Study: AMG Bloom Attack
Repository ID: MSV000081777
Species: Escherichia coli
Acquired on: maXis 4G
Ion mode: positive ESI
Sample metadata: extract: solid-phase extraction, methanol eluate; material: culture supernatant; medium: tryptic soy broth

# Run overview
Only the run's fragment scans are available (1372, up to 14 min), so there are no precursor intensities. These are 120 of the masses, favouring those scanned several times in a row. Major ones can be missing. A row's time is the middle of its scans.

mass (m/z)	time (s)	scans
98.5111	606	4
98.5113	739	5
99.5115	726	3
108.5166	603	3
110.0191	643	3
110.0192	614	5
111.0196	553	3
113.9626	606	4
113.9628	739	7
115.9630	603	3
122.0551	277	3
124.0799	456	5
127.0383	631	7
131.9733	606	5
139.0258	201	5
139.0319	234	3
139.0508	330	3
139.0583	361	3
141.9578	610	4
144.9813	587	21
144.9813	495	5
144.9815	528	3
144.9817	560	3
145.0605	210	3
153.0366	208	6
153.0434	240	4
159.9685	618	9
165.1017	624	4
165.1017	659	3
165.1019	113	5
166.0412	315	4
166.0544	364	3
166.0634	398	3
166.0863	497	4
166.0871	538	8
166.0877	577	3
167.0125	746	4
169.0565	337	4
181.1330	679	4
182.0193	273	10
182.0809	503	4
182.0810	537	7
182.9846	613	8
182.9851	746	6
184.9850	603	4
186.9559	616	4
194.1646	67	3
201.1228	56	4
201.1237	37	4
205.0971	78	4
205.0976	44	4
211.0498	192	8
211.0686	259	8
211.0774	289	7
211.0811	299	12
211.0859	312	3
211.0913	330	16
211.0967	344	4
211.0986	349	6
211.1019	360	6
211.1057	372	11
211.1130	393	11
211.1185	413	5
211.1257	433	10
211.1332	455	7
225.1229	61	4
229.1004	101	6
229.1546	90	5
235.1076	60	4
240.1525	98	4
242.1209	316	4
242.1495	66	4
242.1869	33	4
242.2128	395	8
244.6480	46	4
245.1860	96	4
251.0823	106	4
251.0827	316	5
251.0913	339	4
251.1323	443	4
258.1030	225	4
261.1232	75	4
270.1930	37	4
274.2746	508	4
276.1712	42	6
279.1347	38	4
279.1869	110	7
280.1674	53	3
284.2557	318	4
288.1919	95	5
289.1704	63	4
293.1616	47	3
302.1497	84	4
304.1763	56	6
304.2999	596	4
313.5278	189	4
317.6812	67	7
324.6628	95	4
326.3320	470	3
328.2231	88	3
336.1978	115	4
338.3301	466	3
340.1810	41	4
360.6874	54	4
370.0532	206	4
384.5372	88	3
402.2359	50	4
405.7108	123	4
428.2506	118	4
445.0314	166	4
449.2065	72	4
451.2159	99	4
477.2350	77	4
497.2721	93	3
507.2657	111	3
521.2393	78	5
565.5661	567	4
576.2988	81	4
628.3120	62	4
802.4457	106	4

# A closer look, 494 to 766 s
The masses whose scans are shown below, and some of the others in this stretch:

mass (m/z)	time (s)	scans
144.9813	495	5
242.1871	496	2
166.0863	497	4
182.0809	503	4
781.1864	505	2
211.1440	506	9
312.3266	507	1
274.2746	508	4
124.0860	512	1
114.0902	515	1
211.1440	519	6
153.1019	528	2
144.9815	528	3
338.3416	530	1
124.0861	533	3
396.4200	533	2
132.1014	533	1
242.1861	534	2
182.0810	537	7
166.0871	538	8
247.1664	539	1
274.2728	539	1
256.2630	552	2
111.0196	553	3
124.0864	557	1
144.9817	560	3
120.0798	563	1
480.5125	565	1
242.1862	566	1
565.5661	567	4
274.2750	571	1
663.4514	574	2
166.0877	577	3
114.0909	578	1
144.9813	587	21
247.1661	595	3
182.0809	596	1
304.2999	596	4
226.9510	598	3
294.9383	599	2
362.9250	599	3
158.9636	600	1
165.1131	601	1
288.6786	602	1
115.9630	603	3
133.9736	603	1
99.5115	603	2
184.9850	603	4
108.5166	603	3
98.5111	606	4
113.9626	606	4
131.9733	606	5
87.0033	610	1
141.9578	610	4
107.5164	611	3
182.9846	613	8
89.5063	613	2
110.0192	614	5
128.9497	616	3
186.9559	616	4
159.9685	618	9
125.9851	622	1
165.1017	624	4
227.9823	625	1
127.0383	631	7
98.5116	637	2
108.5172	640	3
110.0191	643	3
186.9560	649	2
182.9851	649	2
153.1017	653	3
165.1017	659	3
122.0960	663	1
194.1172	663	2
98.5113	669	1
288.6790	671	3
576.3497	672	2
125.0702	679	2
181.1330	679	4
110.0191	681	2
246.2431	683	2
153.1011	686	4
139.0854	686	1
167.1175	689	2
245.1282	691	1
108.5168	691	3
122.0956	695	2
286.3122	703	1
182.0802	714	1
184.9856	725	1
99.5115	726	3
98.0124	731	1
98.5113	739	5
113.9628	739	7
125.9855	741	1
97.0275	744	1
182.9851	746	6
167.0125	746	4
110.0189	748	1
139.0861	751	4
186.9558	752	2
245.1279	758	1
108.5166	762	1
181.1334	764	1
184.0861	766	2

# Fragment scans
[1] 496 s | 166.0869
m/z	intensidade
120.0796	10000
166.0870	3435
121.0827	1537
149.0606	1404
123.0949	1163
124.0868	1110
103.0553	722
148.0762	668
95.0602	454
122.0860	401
Ion C9H12NO2+, likely [M+H]+ of C9H11NO2; structure open.
Peaks: 103.0553 = C8H7+ (CH5NO2 lost); 120.0796 = C8H10N+ (CH2O2 lost); 148.0762 = C9H10NO+ (H2O lost); 149.0606 = C9H9O2+ (NH3 lost); 166.0870 = C9H12NO2+ (precursor)

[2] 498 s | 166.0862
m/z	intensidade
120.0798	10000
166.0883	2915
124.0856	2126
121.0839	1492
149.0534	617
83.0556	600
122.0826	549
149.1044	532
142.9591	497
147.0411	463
Likely Phenylalanine, NC(Cc1ccccc1)C(=O)O (C9H11NO2, [M+H]+). Class: Carboxylic acids and derivatives. A better scan would help confirm this.
Structure candidates for C9H11NO2 [M+H]+, most likely first: Phenylalanine, NC(Cc1ccccc1)C(=O)O 82%; none of these 18%
Peaks: 120.0798 = C8H10N+ phenylalanine immonium

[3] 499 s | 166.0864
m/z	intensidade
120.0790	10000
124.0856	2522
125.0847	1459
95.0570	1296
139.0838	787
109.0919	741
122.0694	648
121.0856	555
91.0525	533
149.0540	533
Tentatively Phenylalanine, NC(Cc1ccccc1)C(=O)O (C9H11NO2, [M+H]+). Class: Carboxylic acids and derivatives.
Structure candidates for C9H11NO2 [M+H]+, most likely first: Phenylalanine, NC(Cc1ccccc1)C(=O)O 60%; none of these 40%
Peaks: 91.0525 = C7H7+ (C2H5NO2 lost); 120.0790 = C8H10N+ (CH2O2 lost)

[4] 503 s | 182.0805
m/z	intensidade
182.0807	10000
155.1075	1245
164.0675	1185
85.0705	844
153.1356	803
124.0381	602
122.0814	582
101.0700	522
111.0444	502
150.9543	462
The ion is C9H12NO3+. A better scan would help confirm this.

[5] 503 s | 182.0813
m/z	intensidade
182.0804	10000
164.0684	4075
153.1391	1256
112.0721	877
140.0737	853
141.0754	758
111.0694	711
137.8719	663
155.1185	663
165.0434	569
Best ion formula, uncertain: C9H12NO3+.

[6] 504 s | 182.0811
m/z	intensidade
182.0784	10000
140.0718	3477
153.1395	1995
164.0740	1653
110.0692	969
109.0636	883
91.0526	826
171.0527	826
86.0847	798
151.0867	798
Small ions: 140.0718 C7H10NO2+.

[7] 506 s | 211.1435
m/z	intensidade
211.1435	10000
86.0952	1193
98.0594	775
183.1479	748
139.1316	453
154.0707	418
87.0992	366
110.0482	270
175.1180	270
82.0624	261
The ion is C11H19N2O2+. Class: Carboxylic acids and derivatives.
Structure candidates for C11H18N2O2 [M+H]+, most likely first: Cyclo(proline-leucine), CC(C)CC1NC(=O)C2CCCN2C1=O 43%; CCCCC1NC(=O)C2CCCN2C1=O 6%; none of these 51%
Peaks: 86.0952 = C5H12N+; 98.0594 = C5H8NO+; 183.1479 = C10H19N2O+ (CO lost); 211.1435 = C11H19N2O2+ (precursor)

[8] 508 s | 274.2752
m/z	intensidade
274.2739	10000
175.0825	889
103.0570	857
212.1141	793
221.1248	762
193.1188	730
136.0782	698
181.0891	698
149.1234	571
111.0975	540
Best ion formula, uncertain: C16H36NO2+. A better scan would help confirm this.

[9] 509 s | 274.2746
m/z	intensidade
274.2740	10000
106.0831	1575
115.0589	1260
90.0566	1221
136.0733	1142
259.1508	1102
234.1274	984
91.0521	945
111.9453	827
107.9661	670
Best ion formula, uncertain: C16H36NO2+.

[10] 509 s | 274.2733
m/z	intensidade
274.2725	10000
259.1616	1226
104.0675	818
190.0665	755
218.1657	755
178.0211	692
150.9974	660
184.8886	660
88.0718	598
Best ion formula, uncertain: C16H36NO2+. A better scan would help confirm this.

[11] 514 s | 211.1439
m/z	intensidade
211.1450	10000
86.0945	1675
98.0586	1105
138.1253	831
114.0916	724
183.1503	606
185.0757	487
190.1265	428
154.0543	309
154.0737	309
The ion is C11H19N2O2+.

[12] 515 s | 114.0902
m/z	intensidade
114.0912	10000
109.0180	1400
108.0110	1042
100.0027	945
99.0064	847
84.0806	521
The ion is C6H12NO+. A better scan would help confirm this.

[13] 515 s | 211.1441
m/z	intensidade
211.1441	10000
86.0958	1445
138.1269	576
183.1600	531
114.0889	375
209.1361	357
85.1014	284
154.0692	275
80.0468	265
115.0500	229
Ion C11H19N2O2+, likely [M+H]+ of C11H18N2O2; structure open.
Structure candidates for C11H18N2O2 [M+H]+, most likely first: Cyclo(proline-leucine), CC(C)CC1NC(=O)C2CCCN2C1=O 7%; CCCCC1NC(=O)C2CCCN2C1=O 7%; none of these 86%
Peaks: 85.1014 = C6H13+; 86.0958 = C5H12N+; 115.0500 = C4H7N2O2+ (C7H12 lost); 138.1269 = C9H16N+ (C2H3NO2 lost); 211.1441 = C11H19N2O2+ (precursor)

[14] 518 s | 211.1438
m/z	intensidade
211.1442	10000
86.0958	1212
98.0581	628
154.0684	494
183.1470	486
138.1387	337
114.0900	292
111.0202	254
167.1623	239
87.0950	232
[M+H]+ of C11H18N2O2; a weak lead is Cyclo(proline-leucine), CC(C)CC1NC(=O)C2CCCN2C1=O or something close to it. Class: Carboxylic acids and derivatives.
Structure candidates for C11H18N2O2 [M+H]+, most likely first: Cyclo(proline-leucine), CC(C)CC1NC(=O)C2CCCN2C1=O 34%; CCCCC1NC(=O)C2CCCN2C1=O 10%; none of these 56%
Peaks: 86.0958 = C5H12N+; 98.0581 = C5H8NO+; 111.0202 = C4H3N2O2+; 114.0900 = C6H12NO+ (C5H7NO lost); 183.1470 = C10H19N2O+ (CO lost); 211.1442 = C11H19N2O2+ (precursor)

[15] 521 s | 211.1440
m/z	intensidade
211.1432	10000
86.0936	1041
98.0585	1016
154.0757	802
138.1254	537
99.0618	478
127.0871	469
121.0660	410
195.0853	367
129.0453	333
Best ion formula, uncertain: C11H19N2O2+.

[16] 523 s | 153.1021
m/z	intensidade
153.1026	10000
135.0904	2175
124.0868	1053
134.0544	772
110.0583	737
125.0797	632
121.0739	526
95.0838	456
Ion C8H13N2O+, likely [M+H]+ of C8H12N2O; structure open.
Structure candidates, most likely first: 1-hydroxy-N,4,6-trimethylpyridin-2-imine, CN=c1cc(C)cc(C)n1O as [M+H]+ 31%; 3,3a,4,5,6,7-hexahydro-2H-cyclohepta[c]pyrazol-8-one, O=C1CCCCC2CNN=C12 as [M+H]+ 9%; 2-tert-butyl-1-hydroxypyrimidin-1-ium, CC(C)(C)c1nccc[n+]1O as [M]+ 7%; none of these 53%
Peaks: 95.0838 = C7H11+ (CH2N2O lost); 110.0583 = C6H8NO+ (C2H5N lost); 135.0904 = C8H11N2+ (H2O lost); 153.1026 = C8H13N2O+ (precursor)

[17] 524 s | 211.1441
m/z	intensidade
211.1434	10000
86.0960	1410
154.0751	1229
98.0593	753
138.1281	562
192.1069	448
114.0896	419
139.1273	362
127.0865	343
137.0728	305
[M+H]+ of C11H18N2O2; a weak lead is Cyclo(proline-leucine), CC(C)CC1NC(=O)C2CCCN2C1=O or something close to it.

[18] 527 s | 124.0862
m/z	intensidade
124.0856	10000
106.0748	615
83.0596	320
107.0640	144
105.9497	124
Best ion formula, uncertain: C6H10N3+.

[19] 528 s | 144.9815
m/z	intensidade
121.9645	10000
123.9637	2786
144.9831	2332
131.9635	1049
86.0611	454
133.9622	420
Reads as inorganic or metal-containing ion.

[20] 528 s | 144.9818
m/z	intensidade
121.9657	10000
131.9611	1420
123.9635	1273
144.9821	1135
Reads as inorganic or metal-containing ion.

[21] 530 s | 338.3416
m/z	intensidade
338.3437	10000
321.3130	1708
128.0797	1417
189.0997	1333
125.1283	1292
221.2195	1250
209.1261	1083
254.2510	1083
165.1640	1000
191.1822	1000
Ion C22H44NO+, likely [M+H]+ of C22H43NO; structure open.

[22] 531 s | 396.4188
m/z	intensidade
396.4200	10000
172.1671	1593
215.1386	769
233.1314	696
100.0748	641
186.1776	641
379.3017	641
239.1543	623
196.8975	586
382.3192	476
Best ion formula, uncertain: C26H54NO+. A better scan would help confirm this.

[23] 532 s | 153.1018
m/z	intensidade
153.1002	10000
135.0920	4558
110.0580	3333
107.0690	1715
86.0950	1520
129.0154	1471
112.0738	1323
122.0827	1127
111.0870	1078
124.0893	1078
Ion C8H13N2O+, likely [M+H]+ of C8H12N2O; structure open.
Structure candidates for C8H12N2O [M+H]+, most likely first: 5-imidazolidin-2-ylidenepent-3-en-2-one, CC(=O)C=CC=C1NCCN1 11%; 4-(3,4-dihydropyrazol-2-yl)pent-3-en-2-one, CC(=O)C=C(C)N1CCC=N1 3%; none of these 86%
Peaks: 86.0950 = C5H12N+ (C3HNO lost); 112.0738 = C6H10NO+ (C2H3N lost); 135.0920 = C8H11N2+ (H2O lost); 153.1002 = C8H13N2O+ (precursor)

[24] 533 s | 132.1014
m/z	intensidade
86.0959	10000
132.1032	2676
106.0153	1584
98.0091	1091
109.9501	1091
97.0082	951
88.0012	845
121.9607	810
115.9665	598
[M+H]+ of C6H13NO2; a weak lead is Leucine, CC(C)CC(N)C(=O)O or something close to it. Class: Carboxylic acids and derivatives.
Peaks: 86.0959 = C5H12N+ (CH2O2 lost); 132.1032 = C6H14NO2+ (precursor)

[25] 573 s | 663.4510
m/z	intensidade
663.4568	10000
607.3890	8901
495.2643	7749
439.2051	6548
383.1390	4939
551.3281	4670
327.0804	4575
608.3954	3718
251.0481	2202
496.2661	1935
C42H63O4P, [M+H]+: Tris(2,4-di-tert-butylphenyl)phosphate or an isomer (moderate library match). CC(C)(C)c1ccc(OP(=O)(Oc2ccc(C(C)(C)C)cc2C(C)(C)C)Oc2ccc(C(C)(C)C)cc2C(C)(C)C)c(C(C)(C)C)c1. Belongs to Organic phosphoric acids and derivatives.
Peaks: 383.1390 = C22H24O4P+; 439.2051 = C26H32O4P+; 495.2643 = C30H40O4P+; 551.3281 = C34H48O4P+; 607.3890 = C38H56O4P+ (C4H8 lost); 663.4568 = C42H64O4P+ (precursor)

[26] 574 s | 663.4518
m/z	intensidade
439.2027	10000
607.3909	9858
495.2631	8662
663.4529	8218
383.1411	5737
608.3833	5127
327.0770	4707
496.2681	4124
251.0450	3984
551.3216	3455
Formula C42H63O4P, ion [M+H]+. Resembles Tris(2,4-di-tert-butylphenyl)phosphate (CC(C)(C)c1ccc(OP(=O)(Oc2ccc(C(C)(C)C)cc2C(C)(C)C)Oc2ccc(C(C)(C)C)cc2C(C)(C)C)c(C(C)(C)C)c1) but not peak for peak; possibly an isomer. Compound class: Organic acids and derivatives / Organic phosphoric acids and derivatives.
Peaks: 383.1411 = C22H24O4P+; 439.2027 = C26H32O4P+; 495.2631 = C30H40O4P+; 607.3909 = C38H56O4P+ (C4H8 lost)

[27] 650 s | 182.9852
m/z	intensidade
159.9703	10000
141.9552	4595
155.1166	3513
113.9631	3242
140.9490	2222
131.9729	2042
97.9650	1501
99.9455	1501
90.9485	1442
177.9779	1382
Reads as inorganic or metal-containing ion. A better scan would help confirm this.

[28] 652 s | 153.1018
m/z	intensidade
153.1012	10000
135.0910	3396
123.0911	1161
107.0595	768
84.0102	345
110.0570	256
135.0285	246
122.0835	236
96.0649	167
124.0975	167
Ion C8H13N2O+, likely [M+H]+ of C8H12N2O; structure open.
Peaks: 107.0595 = C6H7N2+ (C2H6O lost); 123.0911 = C7H11N2+ (CH2O lost); 135.0910 = C8H11N2+ (H2O lost); 153.1012 = C8H13N2O+ (precursor)

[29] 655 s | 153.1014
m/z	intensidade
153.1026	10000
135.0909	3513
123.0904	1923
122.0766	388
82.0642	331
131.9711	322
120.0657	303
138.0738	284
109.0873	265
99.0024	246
Ion C8H13N2O+, likely [M+H]+ of C8H12N2O; structure open.
Structure candidates for C8H12N2O [M+H]+, most likely first: 2-methyl-5,6,7,8-tetrahydroimidazo[1,2-a]pyridin-8-ol, Cc1cn2c(n1)C(O)CCC2 7%; CCc1nc(CO)cnc1C (in silico) 7%; none of these 86%
Peaks: 82.0642 = C5H8N+ (C3H5NO lost); 123.0904 = C7H11N2+ (CH2O lost); 135.0909 = C8H11N2+ (H2O lost); 153.1026 = C8H13N2O+ (precursor)

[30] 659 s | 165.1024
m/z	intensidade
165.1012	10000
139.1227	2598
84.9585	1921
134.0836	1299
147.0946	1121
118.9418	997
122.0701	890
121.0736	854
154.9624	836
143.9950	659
Best ion formula, uncertain: C9H13N2O+. A better scan would help confirm this.

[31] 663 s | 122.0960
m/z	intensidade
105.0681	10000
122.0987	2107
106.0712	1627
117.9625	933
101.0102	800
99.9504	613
The ion is C8H12N+.
Peaks: 105.0681 = C8H9+ (NH3 lost)

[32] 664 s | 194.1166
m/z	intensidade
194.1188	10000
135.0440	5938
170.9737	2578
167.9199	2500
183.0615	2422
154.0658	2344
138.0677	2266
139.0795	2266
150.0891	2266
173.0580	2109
Best ion formula, uncertain: C11H16NO2+. A better scan would help confirm this. Some main peaks are unassigned, so the spectrum may be mixed.

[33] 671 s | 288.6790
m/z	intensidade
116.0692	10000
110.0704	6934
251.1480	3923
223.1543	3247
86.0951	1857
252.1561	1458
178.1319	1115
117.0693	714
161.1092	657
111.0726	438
Small ions: 86.0951 C5H12N+. Often a marker: 86.0951 (leucine or isoleucine immonium); isomers are possible.

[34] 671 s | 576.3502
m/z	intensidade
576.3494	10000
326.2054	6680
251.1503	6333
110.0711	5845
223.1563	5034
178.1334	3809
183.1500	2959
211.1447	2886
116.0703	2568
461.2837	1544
Ion C28H46N7O6+, likely [M+H]+ of C28H45N7O6; structure open. Class: Polypeptides.
Structure candidates for C28H45N7O6 [M+H]+, most likely first: CC(C)CC(NC(=O)C1CCCN1C(=O)C(CC(C)C)NC(=O)C(N)Cc1cnc[nH]1)C(=O)N1CCCC1C(=O)O 13%; CCC(C)C(NC(=O)C1CCCN1C(=O)C(NC(=O)C(N)Cc1cnc[nH]1)C(C)CC)C(=O)N1CCCC1C(=O)O (in silico) 4%; CCC(C)C(NC(=O)C(N)Cc1cnc[nH]1)C(=O)N1CCCC1C(=O)NC(CC(C)C)C(=O)N1CCCC1C(=O)O (in silico) 3%; none of these 80%
Peaks: 110.0711 = C5H8N3+; 116.0703 = C5H10NO2+; 178.1334 = C10H16N3+; 183.1500 = C10H19N2O+; 211.1447 = C11H19N2O2+; 461.2837 = C23H37N6O4+; 576.3494 = C28H46N7O6+ (precursor)

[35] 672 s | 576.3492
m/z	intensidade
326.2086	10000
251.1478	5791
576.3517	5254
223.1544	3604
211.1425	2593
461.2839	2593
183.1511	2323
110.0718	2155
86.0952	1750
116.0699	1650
Best ion formula, uncertain: C28H46N7O6+. A better scan would help confirm this.
Structure candidates for C28H45N7O6 [M+H]+, most likely first: CC(C)CC(NC(=O)C1CCCN1C(=O)C(CC(C)C)NC(=O)C(N)Cc1cnc[nH]1)C(=O)N1CCCC1C(=O)O 12%; CC(C)CC(N)C(=O)NC(Cc1cnc[nH]1)C(=O)N1CCCC1C(=O)NC(CC(C)C)C(=O)N1CCCC1C(=O)O (in silico) 8%; CCC(C)C(NC(=O)C1CCCN1C(=O)C(NC(=O)C(N)Cc1cnc[nH]1)C(C)CC)C(=O)N1CCCC1C(=O)O (in silico) 3%; none of these 77%
Peaks: 86.0952 = C5H12N+; 110.0718 = C5H8N3+; 116.0699 = C5H10NO2+; 211.1425 = C11H19N2O2+; 576.3517 = C28H46N7O6+ (precursor)

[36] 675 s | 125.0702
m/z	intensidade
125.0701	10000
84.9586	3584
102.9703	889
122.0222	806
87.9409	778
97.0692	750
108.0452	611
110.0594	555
Best ion formula, uncertain: C6H9N2O+. A better scan would help confirm this.

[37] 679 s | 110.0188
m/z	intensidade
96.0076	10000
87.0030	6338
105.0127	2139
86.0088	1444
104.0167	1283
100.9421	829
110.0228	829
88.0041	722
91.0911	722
Reads as inorganic or metal-containing ion. A better scan would help confirm this.

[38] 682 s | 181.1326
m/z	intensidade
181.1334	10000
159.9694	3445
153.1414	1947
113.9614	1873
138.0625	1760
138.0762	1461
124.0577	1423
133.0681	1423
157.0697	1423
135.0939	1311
Best ion formula, uncertain: C10H17N2O+. A better scan would help confirm this. Some main peaks are unassigned, so the spectrum may be mixed.

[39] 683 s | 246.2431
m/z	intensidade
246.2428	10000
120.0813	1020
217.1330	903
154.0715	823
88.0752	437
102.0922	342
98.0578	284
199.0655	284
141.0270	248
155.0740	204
Best ion formula, uncertain: C14H32NO2+.

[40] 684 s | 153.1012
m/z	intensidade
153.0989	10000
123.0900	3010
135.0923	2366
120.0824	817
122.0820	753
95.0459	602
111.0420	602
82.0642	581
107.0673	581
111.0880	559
Candidate ion formulas, none certain: C8H13N2O+, score 0.81. The first would be C8H12N2O as [M+H]+. Under C8H13N2O+: fragment formulas: 135.0923 C8H11N2+, 123.0900 C7H11N2+, 82.0642 C5H8N+. Neutral losses: CH2O to 123.0900.

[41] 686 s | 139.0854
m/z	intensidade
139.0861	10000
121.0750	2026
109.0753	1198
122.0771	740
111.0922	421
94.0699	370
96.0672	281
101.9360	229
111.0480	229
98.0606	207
Ion C7H11N2O+, likely [M+H]+ of C7H10N2O; structure open.
Structure candidates for C7H10N2O [M+H]+, most likely first: 2-(3-methylpyrazin-2-yl)ethanol, Cc1nccnc1CCO 15%; 2-(6-methylpyrazin-2-yl)ethanol, Cc1cncc(CCO)n1 15%; 2-(5-methylpyrazin-2-yl)ethanol, Cc1cnc(CCO)cn1 5%; 3-(2-methyl-1H-imidazol-5-yl)prop-2-en-1-ol, Cc1ncc(C=CCO)[nH]1 3%; none of these 62%
Peaks: 98.0606 = C5H8NO+ (C2H3N lost); 109.0753 = C6H9N2+ (CH2O lost); 111.0922 = C6H11N2+ (CO lost); 121.0750 = C7H9N2+ (H2O lost); 139.0861 = C7H11N2O+ (precursor)

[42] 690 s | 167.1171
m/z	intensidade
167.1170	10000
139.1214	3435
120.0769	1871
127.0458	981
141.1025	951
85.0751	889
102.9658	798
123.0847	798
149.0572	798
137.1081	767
Best ion formula, uncertain: C9H15N2O+. A better scan would help confirm this.

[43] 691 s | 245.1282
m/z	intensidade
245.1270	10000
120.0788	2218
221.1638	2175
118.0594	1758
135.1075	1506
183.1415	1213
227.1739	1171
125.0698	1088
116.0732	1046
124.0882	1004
The ion is C14H17N2O2+. A better scan would help confirm this.

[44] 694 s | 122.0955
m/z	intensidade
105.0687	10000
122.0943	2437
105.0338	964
The ion is C8H12N+.
Peaks: 105.0687 = C8H9+ (NH3 lost)

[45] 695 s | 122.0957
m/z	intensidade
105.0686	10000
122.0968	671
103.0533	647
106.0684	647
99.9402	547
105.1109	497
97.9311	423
The ion is C8H12N+. A better scan would help confirm this.
Peaks: 105.0686 = C8H9+ (NH3 lost); 122.0968 = C8H12N+ (precursor)

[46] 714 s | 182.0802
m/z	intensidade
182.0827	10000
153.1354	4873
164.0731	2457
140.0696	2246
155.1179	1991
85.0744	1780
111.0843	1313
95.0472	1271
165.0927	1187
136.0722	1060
Best ion formula, uncertain: C9H12NO3+. A better scan would help confirm this.

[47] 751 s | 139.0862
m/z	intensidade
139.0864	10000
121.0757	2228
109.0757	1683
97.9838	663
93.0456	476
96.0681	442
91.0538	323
Ion C7H11N2O+, likely [M+H]+ of C7H10N2O; structure open.
Structure candidates for C7H10N2O [M+H]+, most likely first: 3-(2-methyl-1H-imidazol-5-yl)prop-2-en-1-ol, Cc1ncc(C=CCO)[nH]1 26%; 2-(3-methylpyrazin-2-yl)ethanol, Cc1nccnc1CCO 9%; none of these 65%
Peaks: 93.0456 = C5H5N2+ (C2H6O lost); 109.0757 = C6H9N2+ (CH2O lost); 121.0757 = C7H9N2+ (H2O lost); 139.0864 = C7H11N2O+ (precursor)

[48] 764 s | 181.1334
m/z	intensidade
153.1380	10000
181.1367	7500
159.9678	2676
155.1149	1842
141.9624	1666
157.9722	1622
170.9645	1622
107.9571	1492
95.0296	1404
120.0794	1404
Neutral losses: CO to 153.1380.

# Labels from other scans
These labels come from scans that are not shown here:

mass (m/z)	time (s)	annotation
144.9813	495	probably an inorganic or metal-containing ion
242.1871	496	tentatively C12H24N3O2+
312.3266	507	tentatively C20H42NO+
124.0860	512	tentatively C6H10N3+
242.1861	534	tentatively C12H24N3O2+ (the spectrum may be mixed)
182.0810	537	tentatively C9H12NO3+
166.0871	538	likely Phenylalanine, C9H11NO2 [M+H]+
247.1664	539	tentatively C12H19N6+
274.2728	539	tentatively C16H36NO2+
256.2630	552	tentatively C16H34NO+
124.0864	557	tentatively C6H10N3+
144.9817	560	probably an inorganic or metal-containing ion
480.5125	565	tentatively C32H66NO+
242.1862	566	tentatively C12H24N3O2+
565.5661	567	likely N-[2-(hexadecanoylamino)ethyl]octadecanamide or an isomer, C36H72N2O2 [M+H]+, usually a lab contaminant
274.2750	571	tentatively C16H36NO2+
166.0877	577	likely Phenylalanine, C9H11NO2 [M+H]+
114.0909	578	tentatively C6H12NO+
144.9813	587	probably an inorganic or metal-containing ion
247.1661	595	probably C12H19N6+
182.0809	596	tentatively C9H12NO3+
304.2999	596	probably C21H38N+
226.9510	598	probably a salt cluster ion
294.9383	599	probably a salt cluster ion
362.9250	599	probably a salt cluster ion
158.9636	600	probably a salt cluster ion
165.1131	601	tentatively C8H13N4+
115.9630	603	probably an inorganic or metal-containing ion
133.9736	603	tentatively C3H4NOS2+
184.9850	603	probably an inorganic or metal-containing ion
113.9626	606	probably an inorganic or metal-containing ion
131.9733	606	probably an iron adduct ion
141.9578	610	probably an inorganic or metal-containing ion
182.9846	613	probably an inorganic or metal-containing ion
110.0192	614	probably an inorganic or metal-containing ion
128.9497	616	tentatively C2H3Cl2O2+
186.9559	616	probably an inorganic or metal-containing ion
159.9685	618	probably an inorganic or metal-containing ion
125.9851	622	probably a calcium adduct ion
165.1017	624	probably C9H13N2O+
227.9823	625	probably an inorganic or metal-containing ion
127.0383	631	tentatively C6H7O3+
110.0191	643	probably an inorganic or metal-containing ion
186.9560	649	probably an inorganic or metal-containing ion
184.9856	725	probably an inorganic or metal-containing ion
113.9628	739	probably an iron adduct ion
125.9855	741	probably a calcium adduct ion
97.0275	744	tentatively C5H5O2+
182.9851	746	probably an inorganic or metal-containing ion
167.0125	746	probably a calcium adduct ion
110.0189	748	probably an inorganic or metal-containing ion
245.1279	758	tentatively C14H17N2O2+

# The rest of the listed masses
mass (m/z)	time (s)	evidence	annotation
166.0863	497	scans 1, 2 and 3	likely Phenylalanine, C9H11NO2 [M+H]+
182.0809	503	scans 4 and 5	probably C9H12NO3+
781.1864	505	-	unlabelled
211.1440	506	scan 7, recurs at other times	C11H19N2O2+ (perhaps background, or a peak's tail)
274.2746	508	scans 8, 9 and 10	tentatively C16H36NO2+
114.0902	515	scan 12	probably C6H12NO+
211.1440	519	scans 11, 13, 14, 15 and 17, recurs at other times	tentatively Cyclo(proline-leucine) or an isomer, C11H18N2O2 [M+H]+ (perhaps background, or a peak's tail)
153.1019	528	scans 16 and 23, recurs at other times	probably C8H12N2O [M+H]+ (perhaps background, or a peak's tail)
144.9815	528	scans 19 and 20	probably an inorganic or metal-containing ion
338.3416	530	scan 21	probably C22H43NO [M+H]+
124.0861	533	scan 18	tentatively C6H10N3+
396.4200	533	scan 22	tentatively C26H54NO+
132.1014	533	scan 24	tentatively Leucine or an isomer, C6H13NO2 [M+H]+
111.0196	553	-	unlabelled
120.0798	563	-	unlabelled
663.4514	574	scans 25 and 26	tentatively Tris(2,4-di-tert-butylphenyl)phosphate or an isomer, C42H63O4P [M+H]+, usually a lab contaminant
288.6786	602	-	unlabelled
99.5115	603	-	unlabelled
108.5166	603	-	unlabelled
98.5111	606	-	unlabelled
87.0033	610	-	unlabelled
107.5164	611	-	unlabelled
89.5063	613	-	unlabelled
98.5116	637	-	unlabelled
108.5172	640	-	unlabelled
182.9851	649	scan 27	probably an inorganic or metal-containing ion
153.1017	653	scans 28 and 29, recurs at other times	probably C8H12N2O [M+H]+ (perhaps background, or a peak's tail)
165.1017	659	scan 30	tentatively C9H13N2O+
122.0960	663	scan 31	C8H12N+
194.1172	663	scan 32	tentatively C11H16NO2+ (the spectrum may be mixed)
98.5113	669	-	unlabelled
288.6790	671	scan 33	unlabelled
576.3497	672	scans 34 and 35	probably C28H45N7O6 [M+H]+
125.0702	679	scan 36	tentatively C6H9N2O+
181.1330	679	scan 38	tentatively C10H17N2O+ (the spectrum may be mixed)
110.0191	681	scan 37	probably an inorganic or metal-containing ion
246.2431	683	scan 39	tentatively C14H32NO2+
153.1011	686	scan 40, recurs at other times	unlabelled (perhaps background, or a peak's tail)
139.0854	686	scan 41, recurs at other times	probably C7H10N2O [M+H]+ (perhaps background, or a peak's tail)
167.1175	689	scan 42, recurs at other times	tentatively C9H15N2O+ (perhaps background, or a peak's tail)
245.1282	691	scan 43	probably C14H17N2O2+
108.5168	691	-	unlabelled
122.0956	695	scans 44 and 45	C8H12N+
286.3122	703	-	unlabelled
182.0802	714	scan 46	tentatively C9H12NO3+
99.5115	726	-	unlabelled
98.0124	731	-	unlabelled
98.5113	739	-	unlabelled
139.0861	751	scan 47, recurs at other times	probably C7H10N2O [M+H]+ (perhaps background, or a peak's tail)
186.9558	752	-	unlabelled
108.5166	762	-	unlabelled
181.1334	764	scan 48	unlabelled
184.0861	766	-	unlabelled